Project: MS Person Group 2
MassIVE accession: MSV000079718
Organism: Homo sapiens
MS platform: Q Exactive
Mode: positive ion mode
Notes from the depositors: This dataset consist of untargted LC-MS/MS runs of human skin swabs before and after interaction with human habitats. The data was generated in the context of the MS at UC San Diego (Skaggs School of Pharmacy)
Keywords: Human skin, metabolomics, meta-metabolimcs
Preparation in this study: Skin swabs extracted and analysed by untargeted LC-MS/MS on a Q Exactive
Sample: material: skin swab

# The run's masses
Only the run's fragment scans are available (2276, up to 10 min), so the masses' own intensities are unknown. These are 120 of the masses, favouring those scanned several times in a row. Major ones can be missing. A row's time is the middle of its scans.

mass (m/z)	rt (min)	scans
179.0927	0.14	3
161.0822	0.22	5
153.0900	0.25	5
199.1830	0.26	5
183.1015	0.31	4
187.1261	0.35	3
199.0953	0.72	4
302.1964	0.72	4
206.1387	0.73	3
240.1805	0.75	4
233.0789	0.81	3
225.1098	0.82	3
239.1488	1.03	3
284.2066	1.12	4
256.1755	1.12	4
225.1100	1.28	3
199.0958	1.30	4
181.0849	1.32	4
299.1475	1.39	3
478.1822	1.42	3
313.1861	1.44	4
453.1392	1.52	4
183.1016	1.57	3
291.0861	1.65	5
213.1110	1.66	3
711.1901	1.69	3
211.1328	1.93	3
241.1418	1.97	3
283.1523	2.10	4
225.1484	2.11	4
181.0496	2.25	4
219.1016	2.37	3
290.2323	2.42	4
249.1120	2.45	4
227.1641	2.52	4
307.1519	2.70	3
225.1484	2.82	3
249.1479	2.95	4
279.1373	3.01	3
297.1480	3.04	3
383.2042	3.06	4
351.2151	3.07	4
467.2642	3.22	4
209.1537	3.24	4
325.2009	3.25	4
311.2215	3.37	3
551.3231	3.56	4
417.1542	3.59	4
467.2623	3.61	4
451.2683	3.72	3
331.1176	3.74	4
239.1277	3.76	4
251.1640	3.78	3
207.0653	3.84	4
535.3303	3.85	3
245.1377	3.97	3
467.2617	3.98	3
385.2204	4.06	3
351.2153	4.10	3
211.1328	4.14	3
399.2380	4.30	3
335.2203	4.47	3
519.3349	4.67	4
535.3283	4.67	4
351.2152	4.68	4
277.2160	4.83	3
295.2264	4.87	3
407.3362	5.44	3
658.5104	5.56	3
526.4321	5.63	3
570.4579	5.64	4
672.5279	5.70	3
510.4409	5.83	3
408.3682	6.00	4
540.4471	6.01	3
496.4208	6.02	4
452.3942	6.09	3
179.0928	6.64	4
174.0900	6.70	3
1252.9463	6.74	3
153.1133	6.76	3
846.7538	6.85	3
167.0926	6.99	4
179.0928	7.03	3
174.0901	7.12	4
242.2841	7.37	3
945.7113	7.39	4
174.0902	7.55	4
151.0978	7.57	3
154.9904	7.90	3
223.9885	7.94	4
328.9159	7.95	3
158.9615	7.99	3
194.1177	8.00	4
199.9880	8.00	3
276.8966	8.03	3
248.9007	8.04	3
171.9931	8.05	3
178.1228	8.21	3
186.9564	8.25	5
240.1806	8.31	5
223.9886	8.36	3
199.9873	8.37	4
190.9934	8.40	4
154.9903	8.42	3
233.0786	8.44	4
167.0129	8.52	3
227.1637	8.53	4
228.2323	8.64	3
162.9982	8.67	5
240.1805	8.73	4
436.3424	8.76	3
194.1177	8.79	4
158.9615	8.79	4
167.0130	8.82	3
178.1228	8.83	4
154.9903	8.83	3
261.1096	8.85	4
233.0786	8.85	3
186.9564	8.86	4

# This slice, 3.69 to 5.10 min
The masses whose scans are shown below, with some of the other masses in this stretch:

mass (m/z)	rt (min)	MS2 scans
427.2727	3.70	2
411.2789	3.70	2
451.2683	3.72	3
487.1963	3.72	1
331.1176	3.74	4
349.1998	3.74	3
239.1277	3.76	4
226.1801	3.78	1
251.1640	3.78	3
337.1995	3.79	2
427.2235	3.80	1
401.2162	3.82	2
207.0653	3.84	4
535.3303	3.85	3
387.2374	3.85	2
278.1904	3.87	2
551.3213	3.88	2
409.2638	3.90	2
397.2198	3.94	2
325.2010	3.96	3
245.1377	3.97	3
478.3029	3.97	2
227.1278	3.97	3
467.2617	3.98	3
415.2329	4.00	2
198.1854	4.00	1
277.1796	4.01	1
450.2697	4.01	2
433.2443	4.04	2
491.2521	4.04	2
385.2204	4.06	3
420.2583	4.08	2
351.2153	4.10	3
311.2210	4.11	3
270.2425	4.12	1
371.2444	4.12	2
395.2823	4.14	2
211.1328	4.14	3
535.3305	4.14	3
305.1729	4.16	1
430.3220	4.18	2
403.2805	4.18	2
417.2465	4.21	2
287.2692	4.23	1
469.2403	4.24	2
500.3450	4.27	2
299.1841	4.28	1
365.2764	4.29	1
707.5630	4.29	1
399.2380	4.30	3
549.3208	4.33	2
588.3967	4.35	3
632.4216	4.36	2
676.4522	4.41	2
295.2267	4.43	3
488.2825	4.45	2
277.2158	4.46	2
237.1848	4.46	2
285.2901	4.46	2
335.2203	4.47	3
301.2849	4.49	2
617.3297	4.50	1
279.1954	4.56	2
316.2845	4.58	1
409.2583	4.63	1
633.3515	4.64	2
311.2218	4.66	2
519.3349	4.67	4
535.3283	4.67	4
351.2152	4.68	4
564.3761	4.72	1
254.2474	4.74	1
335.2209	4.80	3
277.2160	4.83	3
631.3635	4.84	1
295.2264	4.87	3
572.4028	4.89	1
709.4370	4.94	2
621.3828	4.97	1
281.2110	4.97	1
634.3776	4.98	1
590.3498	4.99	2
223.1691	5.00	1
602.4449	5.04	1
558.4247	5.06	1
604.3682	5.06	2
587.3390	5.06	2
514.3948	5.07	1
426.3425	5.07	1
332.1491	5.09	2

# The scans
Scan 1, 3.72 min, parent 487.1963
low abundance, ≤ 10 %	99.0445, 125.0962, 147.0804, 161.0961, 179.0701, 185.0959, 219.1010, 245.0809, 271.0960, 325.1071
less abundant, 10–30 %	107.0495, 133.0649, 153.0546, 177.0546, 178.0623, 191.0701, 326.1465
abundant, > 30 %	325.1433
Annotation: Precursor ion composition C26H31O9+; no structure assigned.
Peak formulas, by exact mass: 325.1433 C20H21O4+; 325.1071 C19H17O5+; 191.0701 C11H11O3+; 185.0959 C13H13O+; 179.0701 C10H11O3+; 178.0623 C10H10O3+•; 177.0546 C10H9O3+; 161.0961 C11H13O+; 153.0546 C8H9O3+; 147.0804 C10H11O+; 133.0649 C9H9O+; 107.0495 C7H7O+

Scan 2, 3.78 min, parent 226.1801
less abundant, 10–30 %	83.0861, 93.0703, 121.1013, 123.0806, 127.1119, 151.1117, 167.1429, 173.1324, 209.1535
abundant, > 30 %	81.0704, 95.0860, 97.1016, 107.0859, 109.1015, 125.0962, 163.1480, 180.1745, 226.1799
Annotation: Composition C13H24NO2+; not identified further.
Peak formulas, by exact mass: 226.1799 precursor; 209.1535 C13H21O2+ loss of NH3; 180.1745 C12H22N+ loss of CH2O2; 173.1324 C13H17+ loss of 2 H2O + NH3; 167.1429 C11H19O+ loss of C2H5NO; 163.1480 C12H19+ loss of CH5NO2; 151.1117 C10H15O+ loss of C3H9NO; 127.1119 C8H15O+ loss of C5H9NO; 121.1013 C9H13+; 109.1015 C8H13+; 107.0859 C8H11+; 97.1016 C7H13+; 95.0860 C7H11+; 93.0703 C7H9+; 83.0861 C6H11+; 81.0704 C6H9+

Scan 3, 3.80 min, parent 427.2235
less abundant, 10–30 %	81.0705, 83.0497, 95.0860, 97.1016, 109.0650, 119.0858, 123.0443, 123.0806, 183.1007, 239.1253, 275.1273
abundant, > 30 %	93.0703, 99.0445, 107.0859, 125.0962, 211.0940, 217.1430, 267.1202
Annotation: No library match. Formula: undetermined. Small ions: 123.0443 C7H7O2+, 119.0858 C9H11+, 109.0650 C7H9O+, 107.0859 C8H11+, 99.0445 C5H7O2+, 97.1016 C7H13+, 95.0860 C7H11+, 93.0703 C7H9+, 83.0497 C5H7O+, 81.0705 C6H9+.

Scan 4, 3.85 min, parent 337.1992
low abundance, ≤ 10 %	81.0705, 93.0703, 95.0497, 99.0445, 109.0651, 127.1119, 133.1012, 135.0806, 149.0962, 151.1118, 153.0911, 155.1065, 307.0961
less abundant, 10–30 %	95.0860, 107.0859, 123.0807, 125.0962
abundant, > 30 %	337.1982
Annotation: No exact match. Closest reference: FA 18:3;O2 ([M+H-H2O]+ 293.2111), shifted by +43.9898 (+CO2). (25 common, 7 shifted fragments) That gives C19H29O5+. Treat the relationship as a lead only.
Peak formulas, by exact mass: 337.1982 precursor; 153.0911 C9H13O2+; 151.1118 C10H15O+; 149.0962 C10H13O+; 135.0806 C9H11O+; 133.1012 C10H13+; 109.0651 C7H9O+; 107.0859 C8H11+; 99.0445 C5H7O2+; 95.0860 C7H11+; 95.0497 C6H7O+; 93.0703 C7H9+; 81.0705 C6H9+

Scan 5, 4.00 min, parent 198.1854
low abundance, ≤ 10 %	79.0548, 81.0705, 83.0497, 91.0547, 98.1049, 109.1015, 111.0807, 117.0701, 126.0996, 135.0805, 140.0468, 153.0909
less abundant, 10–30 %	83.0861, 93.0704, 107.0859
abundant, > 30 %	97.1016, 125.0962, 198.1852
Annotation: Composition C12H24NO+; not identified further.
Peak formulas, by exact mass: 198.1852 precursor; 111.0807 C7H11O+ loss of C5H13N; 109.1015 C8H13+ loss of C4H11NO; 107.0859 C8H11+; 97.1016 C7H13+; 93.0704 C7H9+; 83.0861 C6H11+; 81.0705 C6H9+; 79.0548 C6H7+

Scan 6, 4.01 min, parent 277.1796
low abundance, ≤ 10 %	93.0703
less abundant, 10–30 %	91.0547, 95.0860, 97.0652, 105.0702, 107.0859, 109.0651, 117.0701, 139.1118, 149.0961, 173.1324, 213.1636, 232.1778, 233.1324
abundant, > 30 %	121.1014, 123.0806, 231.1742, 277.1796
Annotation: Composition C17H25O3+; not identified further.
Peak formulas, by exact mass: 277.1796 precursor; 231.1742 C16H23O+ loss of CH2O2; 213.1636 C16H21+ loss of CH2O2 + H2O; 173.1324 C13H17+; 149.0961 C10H13O+; 139.1118 C9H15O+; 121.1014 C9H13+; 117.0701 C9H9+; 109.0651 C7H9O+; 107.0859 C8H11+; 105.0702 C8H9+; 97.0652 C6H9O+; 95.0860 C7H11+; 93.0703 C7H9+; 91.0547 C7H7+

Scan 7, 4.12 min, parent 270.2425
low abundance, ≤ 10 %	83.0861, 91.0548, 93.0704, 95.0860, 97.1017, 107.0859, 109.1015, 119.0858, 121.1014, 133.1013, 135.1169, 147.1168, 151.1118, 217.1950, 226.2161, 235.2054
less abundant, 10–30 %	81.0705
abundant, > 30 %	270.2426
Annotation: Composition C16H32NO2+; not identified further.
Peak formulas, by exact mass: 270.2426 precursor; 235.2054 C16H27O+ loss of H2O + NH3; 226.2161 C14H28NO+ loss of C2H4O; 217.1950 C16H25+ loss of 2 H2O + NH3; 147.1168 C11H15+; 135.1169 C10H15+; 133.1013 C10H13+; 121.1014 C9H13+; 119.0858 C9H11+; 109.1015 C8H13+; 107.0859 C8H11+; 97.1017 C7H13+; 95.0860 C7H11+; 93.0704 C7H9+; 91.0548 C7H7+; 83.0861 C6H11+; 81.0705 C6H9+

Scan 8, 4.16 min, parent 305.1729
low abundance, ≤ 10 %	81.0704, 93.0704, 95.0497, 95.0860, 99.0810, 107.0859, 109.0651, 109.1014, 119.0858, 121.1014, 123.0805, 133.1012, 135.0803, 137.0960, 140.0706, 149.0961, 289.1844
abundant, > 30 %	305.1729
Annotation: Best ion formula, uncertain: C16H26NaO4+. This ion alone may not settle the call.
Peak formulas, by exact mass: 305.1729 precursor; 149.0961 C10H13O+; 137.0960 C9H13O+; 135.0803 C9H11O+; 133.1012 C10H13+; 121.1014 C9H13+; 119.0858 C9H11+; 109.1014 C8H13+; 109.0651 C7H9O+; 107.0859 C8H11+; 99.0810 C6H11O+; 95.0860 C7H11+; 95.0497 C6H7O+; 93.0704 C7H9+; 81.0704 C6H9+

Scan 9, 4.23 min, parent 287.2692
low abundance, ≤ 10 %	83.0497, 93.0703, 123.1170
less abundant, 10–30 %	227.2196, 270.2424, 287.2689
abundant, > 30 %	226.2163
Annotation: Ion C16H35N2O2+, likely [M+H]+ of C16H34N2O2; structure open.
Peak formulas, by exact mass: 287.2689 precursor; 270.2424 C16H32NO2+ loss of NH3; 226.2163 C14H28NO+ loss of C2H7NO; 123.1170 C9H15+
Possible structures for C16H34N2O2 [M+H]+ (probability): N-[2-(2-hydroxyethylamino)ethyl]dodecanamide, CCCCCCCCCCCC(=O)NCCNCCO, p=0.24; something else, p=0.76

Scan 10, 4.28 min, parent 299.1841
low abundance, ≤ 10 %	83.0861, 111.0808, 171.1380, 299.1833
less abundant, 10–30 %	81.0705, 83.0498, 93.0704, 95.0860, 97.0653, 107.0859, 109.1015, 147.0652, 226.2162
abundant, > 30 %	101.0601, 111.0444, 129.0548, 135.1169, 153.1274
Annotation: Composition C16H27O5+; not identified further.
Peak formulas, by exact mass: 299.1833 precursor; 171.1380 C10H19O2+; 153.1274 C10H17O+; 147.0652 C6H11O4+; 135.1169 C10H15+; 129.0548 C6H9O3+; 111.0808 C7H11O+; 111.0444 C6H7O2+; 109.1015 C8H13+; 107.0859 C8H11+; 101.0601 C5H9O2+; 97.0653 C6H9O+; 95.0860 C7H11+; 93.0704 C7H9+; 83.0861 C6H11+; 83.0498 C5H7O+; 81.0705 C6H9+

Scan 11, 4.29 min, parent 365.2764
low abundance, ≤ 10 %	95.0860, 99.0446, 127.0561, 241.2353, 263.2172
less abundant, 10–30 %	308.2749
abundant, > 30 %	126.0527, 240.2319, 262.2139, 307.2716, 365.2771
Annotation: [M+Na]+ of C19H38N2O3; probably Lauramidopropyl betaine, CCCCCCCCCCCC(=O)NCCC[N+](C)(C)CC(=O)[O-] or a near isomer.
Peak formulas, by exact mass: 365.2771 precursor; 307.2716 C17H36N2NaO+ loss of C2H2O2; 262.2139 C15H29NNaO+; 240.2319 C15H30NO+; 126.0527 C4H9NNaO2+

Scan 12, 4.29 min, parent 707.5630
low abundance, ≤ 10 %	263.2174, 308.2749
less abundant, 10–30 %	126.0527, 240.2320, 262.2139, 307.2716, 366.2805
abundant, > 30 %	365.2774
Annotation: Comes out with scan 11, and the two masses fit one molecule, C19H38N2O3, as [M+Na]+ there and [2M+Na]+ here. So this ion is probably C38H76N4NaO6+.
Peak formulas, by exact mass: 240.2320 C15H30NO+; 126.0527 C4H9NNaO2+

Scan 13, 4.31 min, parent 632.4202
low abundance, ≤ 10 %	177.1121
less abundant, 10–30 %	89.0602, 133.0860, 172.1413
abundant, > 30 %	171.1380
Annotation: Ion C29H62NO13+, likely [M+NH4]+ of C29H58O13; structure open. Class: Glycerolipids.
Peak formulas, by exact mass: 177.1121 C8H17O4+; 171.1380 C10H19O2+; 133.0860 C6H13O3+; 89.0602 C4H9O2+
Possible structures for C29H58O13 [M+NH4]+ (probability): CCCCCCCC(=O)OCCOCCOCCOCCOCCOCC(O)COCCOCCOCCOCCO (in silico), p=0.09; CCCCCCCC(=O)OCCOCCOCCOCCOCCOCCOCCOCCOCCOCC(O)CO (in silico), p=0.06; something else, p=0.85

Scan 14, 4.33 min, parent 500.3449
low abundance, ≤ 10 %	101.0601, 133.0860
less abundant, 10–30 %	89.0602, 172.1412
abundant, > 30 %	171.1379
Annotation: Ion C23H50NO10+, likely [M+NH4]+ of C23H46O10; structure open. Class: Glycerolipids.
Peak formulas, by exact mass: 171.1379 C10H19O2+; 133.0860 C6H13O3+; 89.0602 C4H9O2+
Possible structures for C23H46O10 [M+NH4]+ (probability): CCCCCCCC(=O)OCCOCCOCC(O)COCCOCCOCCOCCO (in silico), p=0.09; CCCCCCCC(=O)OCCOCC(O)COCCOCCOCCOCCOCCO (in silico), p=0.07; something else, p=0.84

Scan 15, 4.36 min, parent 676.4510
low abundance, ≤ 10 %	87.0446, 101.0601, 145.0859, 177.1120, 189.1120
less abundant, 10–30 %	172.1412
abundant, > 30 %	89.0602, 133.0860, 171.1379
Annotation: Ion C31H66NO14+, likely [M+NH4]+ of C31H62O14; structure open.
Peak formulas, by exact mass: 177.1120 C8H17O4+; 171.1379 C10H19O2+; 145.0859 C7H13O3+; 133.0860 C6H13O3+; 101.0601 C5H9O2+; 89.0602 C4H9O2+
Possible structures for C31H62O14 [M+NH4]+ (probability): CCCCCCCC(=O)OCCOCCOCCOCCOCCOCCOCC(O)COCCOCCOCCOCCO (in silico), p=0.11; CCCCCCCC(=O)OCCOCCOCCOCCOCCOCCOCCOCCOCCOCCOCC(O)CO (in silico), p=0.04; CCCCCCCC(=O)OCCOCCOCCOCCOCCOCCOCCOCC(O)COCCOCCOCCO (in silico), p=0.03; something else, p=0.82

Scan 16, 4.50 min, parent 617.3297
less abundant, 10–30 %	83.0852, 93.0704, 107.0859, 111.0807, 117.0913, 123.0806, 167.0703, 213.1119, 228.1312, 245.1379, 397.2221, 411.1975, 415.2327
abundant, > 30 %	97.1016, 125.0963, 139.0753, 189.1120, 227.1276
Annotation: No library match. Tentative formulas, best first: C32H50NaO10+ 0.11. Small ions: 117.0913 C6H13O2+, 111.0807 C7H11O+, 107.0859 C8H11+, 97.1016 C7H13+, 93.0704 C7H9+, 83.0852 C6H11+.

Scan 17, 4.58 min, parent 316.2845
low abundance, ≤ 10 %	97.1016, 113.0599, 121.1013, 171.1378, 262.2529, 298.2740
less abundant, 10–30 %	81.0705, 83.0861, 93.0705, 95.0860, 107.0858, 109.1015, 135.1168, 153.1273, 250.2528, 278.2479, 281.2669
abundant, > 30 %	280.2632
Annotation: Ion C18H38NO3+, likely [M+H]+ of C18H37NO3; structure open.
Peak formulas, by exact mass: 298.2740 C18H36NO2+ loss of H2O; 280.2632 C18H34NO+ loss of 2 H2O; 262.2529 C18H32N+ loss of 3 H2O; 250.2528 C17H32N+; 171.1378 C10H19O2+; 153.1273 C10H17O+; 135.1168 C10H15+; 121.1013 C9H13+; 113.0599 C6H9O2+; 109.1015 C8H13+; 107.0858 C8H11+; 97.1016 C7H13+; 95.0860 C7H11+; 93.0705 C7H9+; 83.0861 C6H11+; 81.0705 C6H9+

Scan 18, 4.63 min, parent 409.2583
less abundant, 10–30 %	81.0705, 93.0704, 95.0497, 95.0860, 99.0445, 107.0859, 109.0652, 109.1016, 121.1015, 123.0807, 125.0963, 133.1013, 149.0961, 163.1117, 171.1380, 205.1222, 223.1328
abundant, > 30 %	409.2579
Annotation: Level 4: C23H37O6+.
Peak formulas, by exact mass: 409.2579 precursor; 223.1328 C13H19O3+; 205.1222 C13H17O2+; 171.1380 C10H19O2+; 163.1117 C11H15O+; 149.0961 C10H13O+; 133.1013 C10H13+; 121.1015 C9H13+; 109.1016 C8H13+; 109.0652 C7H9O+; 107.0859 C8H11+; 99.0445 C5H7O2+; 95.0860 C7H11+; 95.0497 C6H7O+; 93.0704 C7H9+; 81.0705 C6H9+

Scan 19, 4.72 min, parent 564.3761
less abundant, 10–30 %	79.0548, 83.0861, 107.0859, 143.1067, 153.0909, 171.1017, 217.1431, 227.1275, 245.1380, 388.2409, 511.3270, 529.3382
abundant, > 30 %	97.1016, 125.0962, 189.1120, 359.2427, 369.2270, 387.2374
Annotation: Ion C28H54NO10+, likely [M+NH4]+ of C28H50O10; structure open.
Peak formulas, by exact mass: 529.3382 C28H49O9+ loss of H2O + NH3; 511.3270 C28H47O8+ loss of 2 H2O + NH3; 387.2374 C20H35O7+; 359.2427 C19H35O6+; 245.1380 C12H21O5+; 227.1275 C12H19O4+; 217.1431 C11H21O4+; 189.1120 C9H17O4+; 171.1017 C9H15O3+; 153.0909 C9H13O2+; 143.1067 C8H15O2+; 107.0859 C8H11+; 97.1016 C7H13+; 83.0861 C6H11+; 79.0548 C6H7+

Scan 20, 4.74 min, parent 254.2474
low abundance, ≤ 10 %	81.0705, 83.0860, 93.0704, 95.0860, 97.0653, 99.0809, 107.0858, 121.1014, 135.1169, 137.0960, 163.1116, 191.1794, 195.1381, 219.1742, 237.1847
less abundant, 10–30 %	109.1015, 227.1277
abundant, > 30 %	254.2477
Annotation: Composition C16H32NO+; not identified further. This ion alone may not settle the call.
Peak formulas, by exact mass: 254.2477 precursor; 191.1794 C14H23+; 137.0960 C9H13O+; 135.1169 C10H15+; 121.1014 C9H13+; 109.1015 C8H13+; 107.0858 C8H11+; 99.0809 C6H11O+; 97.0653 C6H9O+; 95.0860 C7H11+; 93.0704 C7H9+; 83.0860 C6H11+; 81.0705 C6H9+

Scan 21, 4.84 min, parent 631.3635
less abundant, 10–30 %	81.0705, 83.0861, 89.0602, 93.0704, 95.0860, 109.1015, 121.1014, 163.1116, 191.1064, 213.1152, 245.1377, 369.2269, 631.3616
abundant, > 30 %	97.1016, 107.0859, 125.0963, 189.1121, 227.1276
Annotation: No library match. Formula: undetermined. Small ions: 121.1014 C9H13+, 109.1015 C8H13+, 107.0859 C8H11+, 97.1016 C7H13+, 95.0860 C7H11+, 93.0704 C7H9+, 89.0602 C4H9O2+, 83.0861 C6H11+, 81.0705 C6H9+.

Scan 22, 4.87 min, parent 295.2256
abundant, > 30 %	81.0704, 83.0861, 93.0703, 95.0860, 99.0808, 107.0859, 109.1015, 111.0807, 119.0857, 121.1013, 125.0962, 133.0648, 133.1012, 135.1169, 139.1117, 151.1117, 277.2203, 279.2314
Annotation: [M+H]+ of C18H30O3. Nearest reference: FA 18:3;O; the fit is partial. Compound class: fatty acid.
Peak formulas, by exact mass: 151.1117 C10H15O+; 135.1169 C10H15+; 133.1012 C10H13+; 121.1013 C9H13+; 119.0857 C9H11+; 111.0807 C7H11O+; 109.1015 C8H13+; 107.0859 C8H11+; 99.0808 C6H11O+; 95.0860 C7H11+; 93.0703 C7H9+; 83.0861 C6H11+; 81.0704 C6H9+

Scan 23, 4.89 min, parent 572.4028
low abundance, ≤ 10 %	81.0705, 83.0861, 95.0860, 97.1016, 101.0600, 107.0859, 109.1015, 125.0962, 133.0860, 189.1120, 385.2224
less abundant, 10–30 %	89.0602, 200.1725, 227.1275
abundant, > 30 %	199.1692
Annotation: Ion C27H58NO11+, likely [M+NH4]+ of C27H54O11; structure open.
Peak formulas, by exact mass: 227.1275 C12H19O4+; 199.1692 C12H23O2+; 189.1120 C9H17O4+; 133.0860 C6H13O3+; 97.1016 C7H13+; 95.0860 C7H11+; 89.0602 C4H9O2+

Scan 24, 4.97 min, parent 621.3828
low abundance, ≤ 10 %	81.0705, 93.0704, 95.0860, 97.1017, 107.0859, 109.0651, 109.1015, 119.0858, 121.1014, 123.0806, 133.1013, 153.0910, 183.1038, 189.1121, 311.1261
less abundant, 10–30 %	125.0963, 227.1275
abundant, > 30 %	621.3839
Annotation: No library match. Formula: undetermined. Small ions: 133.1013 C10H13+, 121.1014 C9H13+, 119.0858 C9H11+, 109.1015 C8H13+, 109.0651 C7H9O+, 107.0859 C8H11+, 97.1017 C7H13+, 95.0860 C7H11+, 93.0704 C7H9+, 81.0705 C6H9+.

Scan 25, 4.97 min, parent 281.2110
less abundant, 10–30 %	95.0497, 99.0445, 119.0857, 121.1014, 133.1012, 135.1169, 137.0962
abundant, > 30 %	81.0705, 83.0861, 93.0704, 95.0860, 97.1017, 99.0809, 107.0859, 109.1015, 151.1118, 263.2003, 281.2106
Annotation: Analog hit: 8-[3-oxo-2-[(E)-pent-2-enyl]cyclopenten-1-yl]octanoic acid | CCC=CCC1=C(CCCCCCCC(=O)O)CCC1=O | [M+H]+ | delta -12.0000 | -C. (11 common, 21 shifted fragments) Formula C17H28O3, [M+H]+. The scaffold is a hypothesis.
Peak formulas, by exact mass: 281.2106 precursor; 263.2003 C17H27O2+ loss of H2O; 151.1118 C10H15O+; 137.0962 C9H13O+; 135.1169 C10H15+; 133.1012 C10H13+; 121.1014 C9H13+; 119.0857 C9H11+; 109.1015 C8H13+; 107.0859 C8H11+; 97.1017 C7H13+; 95.0860 C7H11+; 95.0497 C6H7O+; 93.0704 C7H9+; 83.0861 C6H11+; 81.0705 C6H9+

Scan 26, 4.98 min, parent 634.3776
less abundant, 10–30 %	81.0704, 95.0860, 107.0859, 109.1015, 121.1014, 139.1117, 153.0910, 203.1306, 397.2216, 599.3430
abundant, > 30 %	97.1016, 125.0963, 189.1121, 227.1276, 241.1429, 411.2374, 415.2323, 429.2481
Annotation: Composition C31H56NO12+; not identified further.
Peak formulas, by exact mass: 599.3430 C31H51O11+ loss of H2O + NH3; 429.2481 C22H37O8+; 415.2323 C21H35O8+; 411.2374 C22H35O7+; 397.2216 C21H33O7+; 241.1429 C13H21O4+; 227.1276 C12H19O4+; 203.1306 C13H17NO+•; 189.1121 C9H17O4+; 153.0910 C9H13O2+; 139.1117 C9H15O+; 121.1014 C9H13+; 109.1015 C8H13+; 107.0859 C8H11+; 97.1016 C7H13+; 95.0860 C7H11+; 81.0704 C6H9+

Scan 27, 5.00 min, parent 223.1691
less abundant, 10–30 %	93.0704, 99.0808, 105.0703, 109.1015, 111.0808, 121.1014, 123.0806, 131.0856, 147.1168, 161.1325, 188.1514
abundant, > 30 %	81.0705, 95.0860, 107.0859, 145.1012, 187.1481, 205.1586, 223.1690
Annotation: Ion C14H23O2+, likely [M+H]+ of C14H22O2; structure open.
Peak formulas, by exact mass: 223.1690 precursor; 205.1586 C14H21O+ loss of H2O; 187.1481 C14H19+ loss of 2 H2O; 161.1325 C12H17+ loss of C2H6O2; 147.1168 C11H15+ loss of C3H8O2; 145.1012 C11H13+; 121.1014 C9H13+; 111.0808 C7H11O+; 109.1015 C8H13+; 107.0859 C8H11+; 105.0703 C8H9+; 99.0808 C6H11O+; 95.0860 C7H11+; 93.0704 C7H9+; 81.0705 C6H9+

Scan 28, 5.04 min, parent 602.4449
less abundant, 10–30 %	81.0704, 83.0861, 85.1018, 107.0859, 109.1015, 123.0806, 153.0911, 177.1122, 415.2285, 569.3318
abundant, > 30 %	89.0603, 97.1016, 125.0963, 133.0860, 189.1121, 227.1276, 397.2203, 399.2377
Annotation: Best ion formula, uncertain: C29H64NO11+.
Peak formulas, by exact mass: 227.1276 C12H19O4+; 189.1121 C9H17O4+; 177.1122 C8H17O4+; 153.0911 C9H13O2+; 133.0860 C6H13O3+; 109.1015 C8H13+; 107.0859 C8H11+; 97.1016 C7H13+; 89.0603 C4H9O2+; 85.1018 C6H13+; 83.0861 C6H11+; 81.0704 C6H9+
Possible structures for C29H60O11 [M+NH4]+ (probability): CCCCCCCCCOCCOCCOCCOCCOCCOCCOCCOCCOCCOCCO, p=0.38; something else, p=0.62

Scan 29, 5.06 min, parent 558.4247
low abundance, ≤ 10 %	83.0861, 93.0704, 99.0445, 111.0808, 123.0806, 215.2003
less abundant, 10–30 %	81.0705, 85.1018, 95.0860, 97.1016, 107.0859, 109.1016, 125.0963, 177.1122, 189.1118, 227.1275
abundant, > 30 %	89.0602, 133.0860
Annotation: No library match. Formula: undetermined. Small ions: 133.0860 C6H13O3+, 111.0808 C7H11O+, 109.1016 C8H13+, 107.0859 C8H11+, 99.0445 C5H7O2+, 97.1016 C7H13+, 95.0860 C7H11+, 93.0704 C7H9+, 89.0602 C4H9O2+, 85.1018 C6H13+, 83.0861 C6H11+, 81.0705 C6H9+.

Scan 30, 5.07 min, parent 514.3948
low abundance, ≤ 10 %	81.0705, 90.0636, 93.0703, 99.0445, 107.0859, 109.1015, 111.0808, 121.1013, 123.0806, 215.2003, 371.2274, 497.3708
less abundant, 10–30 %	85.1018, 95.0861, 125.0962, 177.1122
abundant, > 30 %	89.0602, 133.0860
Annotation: Best ion formula, uncertain: C25H56NO9+. This spectrum alone may not be enough to confirm it.
Peak formulas, by exact mass: 497.3708 C25H53O9+ loss of NH3; 371.2274 C16H35O9+; 215.2003 C13H27O2+; 177.1122 C8H17O4+; 133.0860 C6H13O3+; 121.1013 C9H13+; 111.0808 C7H11O+; 109.1015 C8H13+; 107.0859 C8H11+; 99.0445 C5H7O2+; 95.0861 C7H11+; 93.0703 C7H9+; 89.0602 C4H9O2+; 85.1018 C6H13+; 81.0705 C6H9+

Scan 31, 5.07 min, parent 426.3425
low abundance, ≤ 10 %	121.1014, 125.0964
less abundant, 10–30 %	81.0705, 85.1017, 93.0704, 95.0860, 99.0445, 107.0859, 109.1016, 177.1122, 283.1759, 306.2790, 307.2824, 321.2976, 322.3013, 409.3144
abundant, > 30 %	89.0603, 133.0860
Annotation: Composition C21H48NO7+; not identified further.
Peak formulas, by exact mass: 306.2790 C20H36NO+; 283.1759 C12H27O7+; 177.1122 C8H17O4+; 133.0860 C6H13O3+; 121.1014 C9H13+; 109.1016 C8H13+; 107.0859 C8H11+; 99.0445 C5H7O2+; 95.0860 C7H11+; 93.0704 C7H9+; 89.0603 C4H9O2+; 85.1017 C6H13+; 81.0705 C6H9+

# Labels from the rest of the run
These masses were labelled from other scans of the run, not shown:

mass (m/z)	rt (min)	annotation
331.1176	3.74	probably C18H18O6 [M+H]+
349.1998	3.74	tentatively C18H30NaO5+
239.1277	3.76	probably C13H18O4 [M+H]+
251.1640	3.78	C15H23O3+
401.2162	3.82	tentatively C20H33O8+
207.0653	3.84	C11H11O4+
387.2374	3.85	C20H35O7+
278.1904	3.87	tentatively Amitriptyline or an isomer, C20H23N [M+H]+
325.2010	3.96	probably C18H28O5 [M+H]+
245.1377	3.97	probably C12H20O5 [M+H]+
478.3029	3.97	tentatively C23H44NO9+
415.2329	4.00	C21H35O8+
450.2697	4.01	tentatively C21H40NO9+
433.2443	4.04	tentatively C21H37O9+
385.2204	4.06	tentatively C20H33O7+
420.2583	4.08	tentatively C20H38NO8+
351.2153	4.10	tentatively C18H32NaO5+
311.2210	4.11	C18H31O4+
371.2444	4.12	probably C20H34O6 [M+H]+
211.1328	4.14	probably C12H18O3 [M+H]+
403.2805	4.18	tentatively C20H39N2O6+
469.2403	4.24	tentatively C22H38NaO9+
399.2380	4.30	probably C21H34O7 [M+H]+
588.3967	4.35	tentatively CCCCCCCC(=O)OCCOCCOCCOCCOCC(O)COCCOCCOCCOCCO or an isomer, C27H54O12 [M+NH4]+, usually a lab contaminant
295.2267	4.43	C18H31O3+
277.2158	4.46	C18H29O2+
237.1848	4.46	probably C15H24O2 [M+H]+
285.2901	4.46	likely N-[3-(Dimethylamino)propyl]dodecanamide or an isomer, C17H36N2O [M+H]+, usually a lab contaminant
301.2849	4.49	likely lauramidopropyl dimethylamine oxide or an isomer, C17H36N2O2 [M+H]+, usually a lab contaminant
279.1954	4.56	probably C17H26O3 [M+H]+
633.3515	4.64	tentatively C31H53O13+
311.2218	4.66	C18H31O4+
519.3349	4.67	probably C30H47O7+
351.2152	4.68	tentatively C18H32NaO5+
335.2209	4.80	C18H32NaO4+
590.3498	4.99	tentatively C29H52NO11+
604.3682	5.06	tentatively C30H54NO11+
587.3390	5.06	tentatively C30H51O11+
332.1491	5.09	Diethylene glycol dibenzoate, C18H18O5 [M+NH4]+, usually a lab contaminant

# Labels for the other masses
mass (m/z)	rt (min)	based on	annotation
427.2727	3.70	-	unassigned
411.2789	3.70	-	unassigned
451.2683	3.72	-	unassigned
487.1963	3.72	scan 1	C26H31O9+
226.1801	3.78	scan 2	C13H24NO2+
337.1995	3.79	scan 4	C19H29O5+
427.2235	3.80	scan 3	unassigned
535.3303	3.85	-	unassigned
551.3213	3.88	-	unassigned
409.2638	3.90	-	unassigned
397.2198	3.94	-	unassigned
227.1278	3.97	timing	probably [M+H-H2O]+ of the molecule that gives 245.1377 (C12H20O5)
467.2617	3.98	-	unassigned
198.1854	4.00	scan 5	C12H24NO+
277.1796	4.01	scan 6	C17H25O3+
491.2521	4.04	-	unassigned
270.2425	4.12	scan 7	C16H32NO2+
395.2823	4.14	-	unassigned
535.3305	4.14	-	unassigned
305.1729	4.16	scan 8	tentatively C16H26NaO4+
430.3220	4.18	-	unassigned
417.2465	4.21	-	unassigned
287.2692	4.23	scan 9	probably C16H34N2O2 [M+H]+
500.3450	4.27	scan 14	probably C23H46O10 [M+NH4]+
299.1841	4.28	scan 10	C16H27O5+
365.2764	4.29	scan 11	likely Lauramidopropyl betaine or an isomer, C19H38N2O3 [M+Na]+, usually a lab contaminant
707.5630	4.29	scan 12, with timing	probably [2M+Na]+ of the molecule that gives 365.2764 (likely Lauramidopropyl betaine or an isomer), usually a lab contaminant
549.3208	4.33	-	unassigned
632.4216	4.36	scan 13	probably C29H58O13 [M+NH4]+
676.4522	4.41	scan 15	probably C31H62O14 [M+NH4]+
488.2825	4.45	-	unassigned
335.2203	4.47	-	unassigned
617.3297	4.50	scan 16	unassigned
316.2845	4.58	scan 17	probably C18H37NO3 [M+H]+
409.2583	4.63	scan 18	C23H37O6+
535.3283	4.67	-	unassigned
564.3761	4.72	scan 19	probably C28H50O10 [M+NH4]+
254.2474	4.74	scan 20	probably C16H32NO+
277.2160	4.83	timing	probably [M+H-H2O]+ of the molecule that gives 295.2264 (tentatively FA 18:3;O or an isomer)
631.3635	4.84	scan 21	unassigned
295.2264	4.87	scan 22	tentatively FA 18:3;O or an isomer, C18H30O3 [M+H]+
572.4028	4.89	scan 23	probably C27H54O11 [M+NH4]+
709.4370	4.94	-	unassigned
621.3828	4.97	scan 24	unassigned
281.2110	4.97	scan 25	probably C17H28O3 [M+H]+
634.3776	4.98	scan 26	C31H56NO12+
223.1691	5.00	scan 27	probably C14H22O2 [M+H]+
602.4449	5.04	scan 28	tentatively C29H64NO11+
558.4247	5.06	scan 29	unassigned
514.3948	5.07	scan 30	tentatively C25H56NO9+
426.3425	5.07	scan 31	C21H48NO7+

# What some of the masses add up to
- At 3.97 min, 2 masses probably come from one molecule, C12H20O5: 245.1377 [M+H]+ and 227.1278 [M+H-H2O]+.
- At 4.29 min, 2 masses probably come from one molecule, likely Lauramidopropyl betaine or an isomer (C19H38N2O3), usually a lab contaminant: 365.2764 [M+Na]+ and 707.5630 [2M+Na]+.
- At 4.87 min, 2 masses probably come from one molecule, tentatively FA 18:3;O or an isomer (C18H30O3): 295.2264 [M+H]+ and 277.2160 [M+H-H2O]+.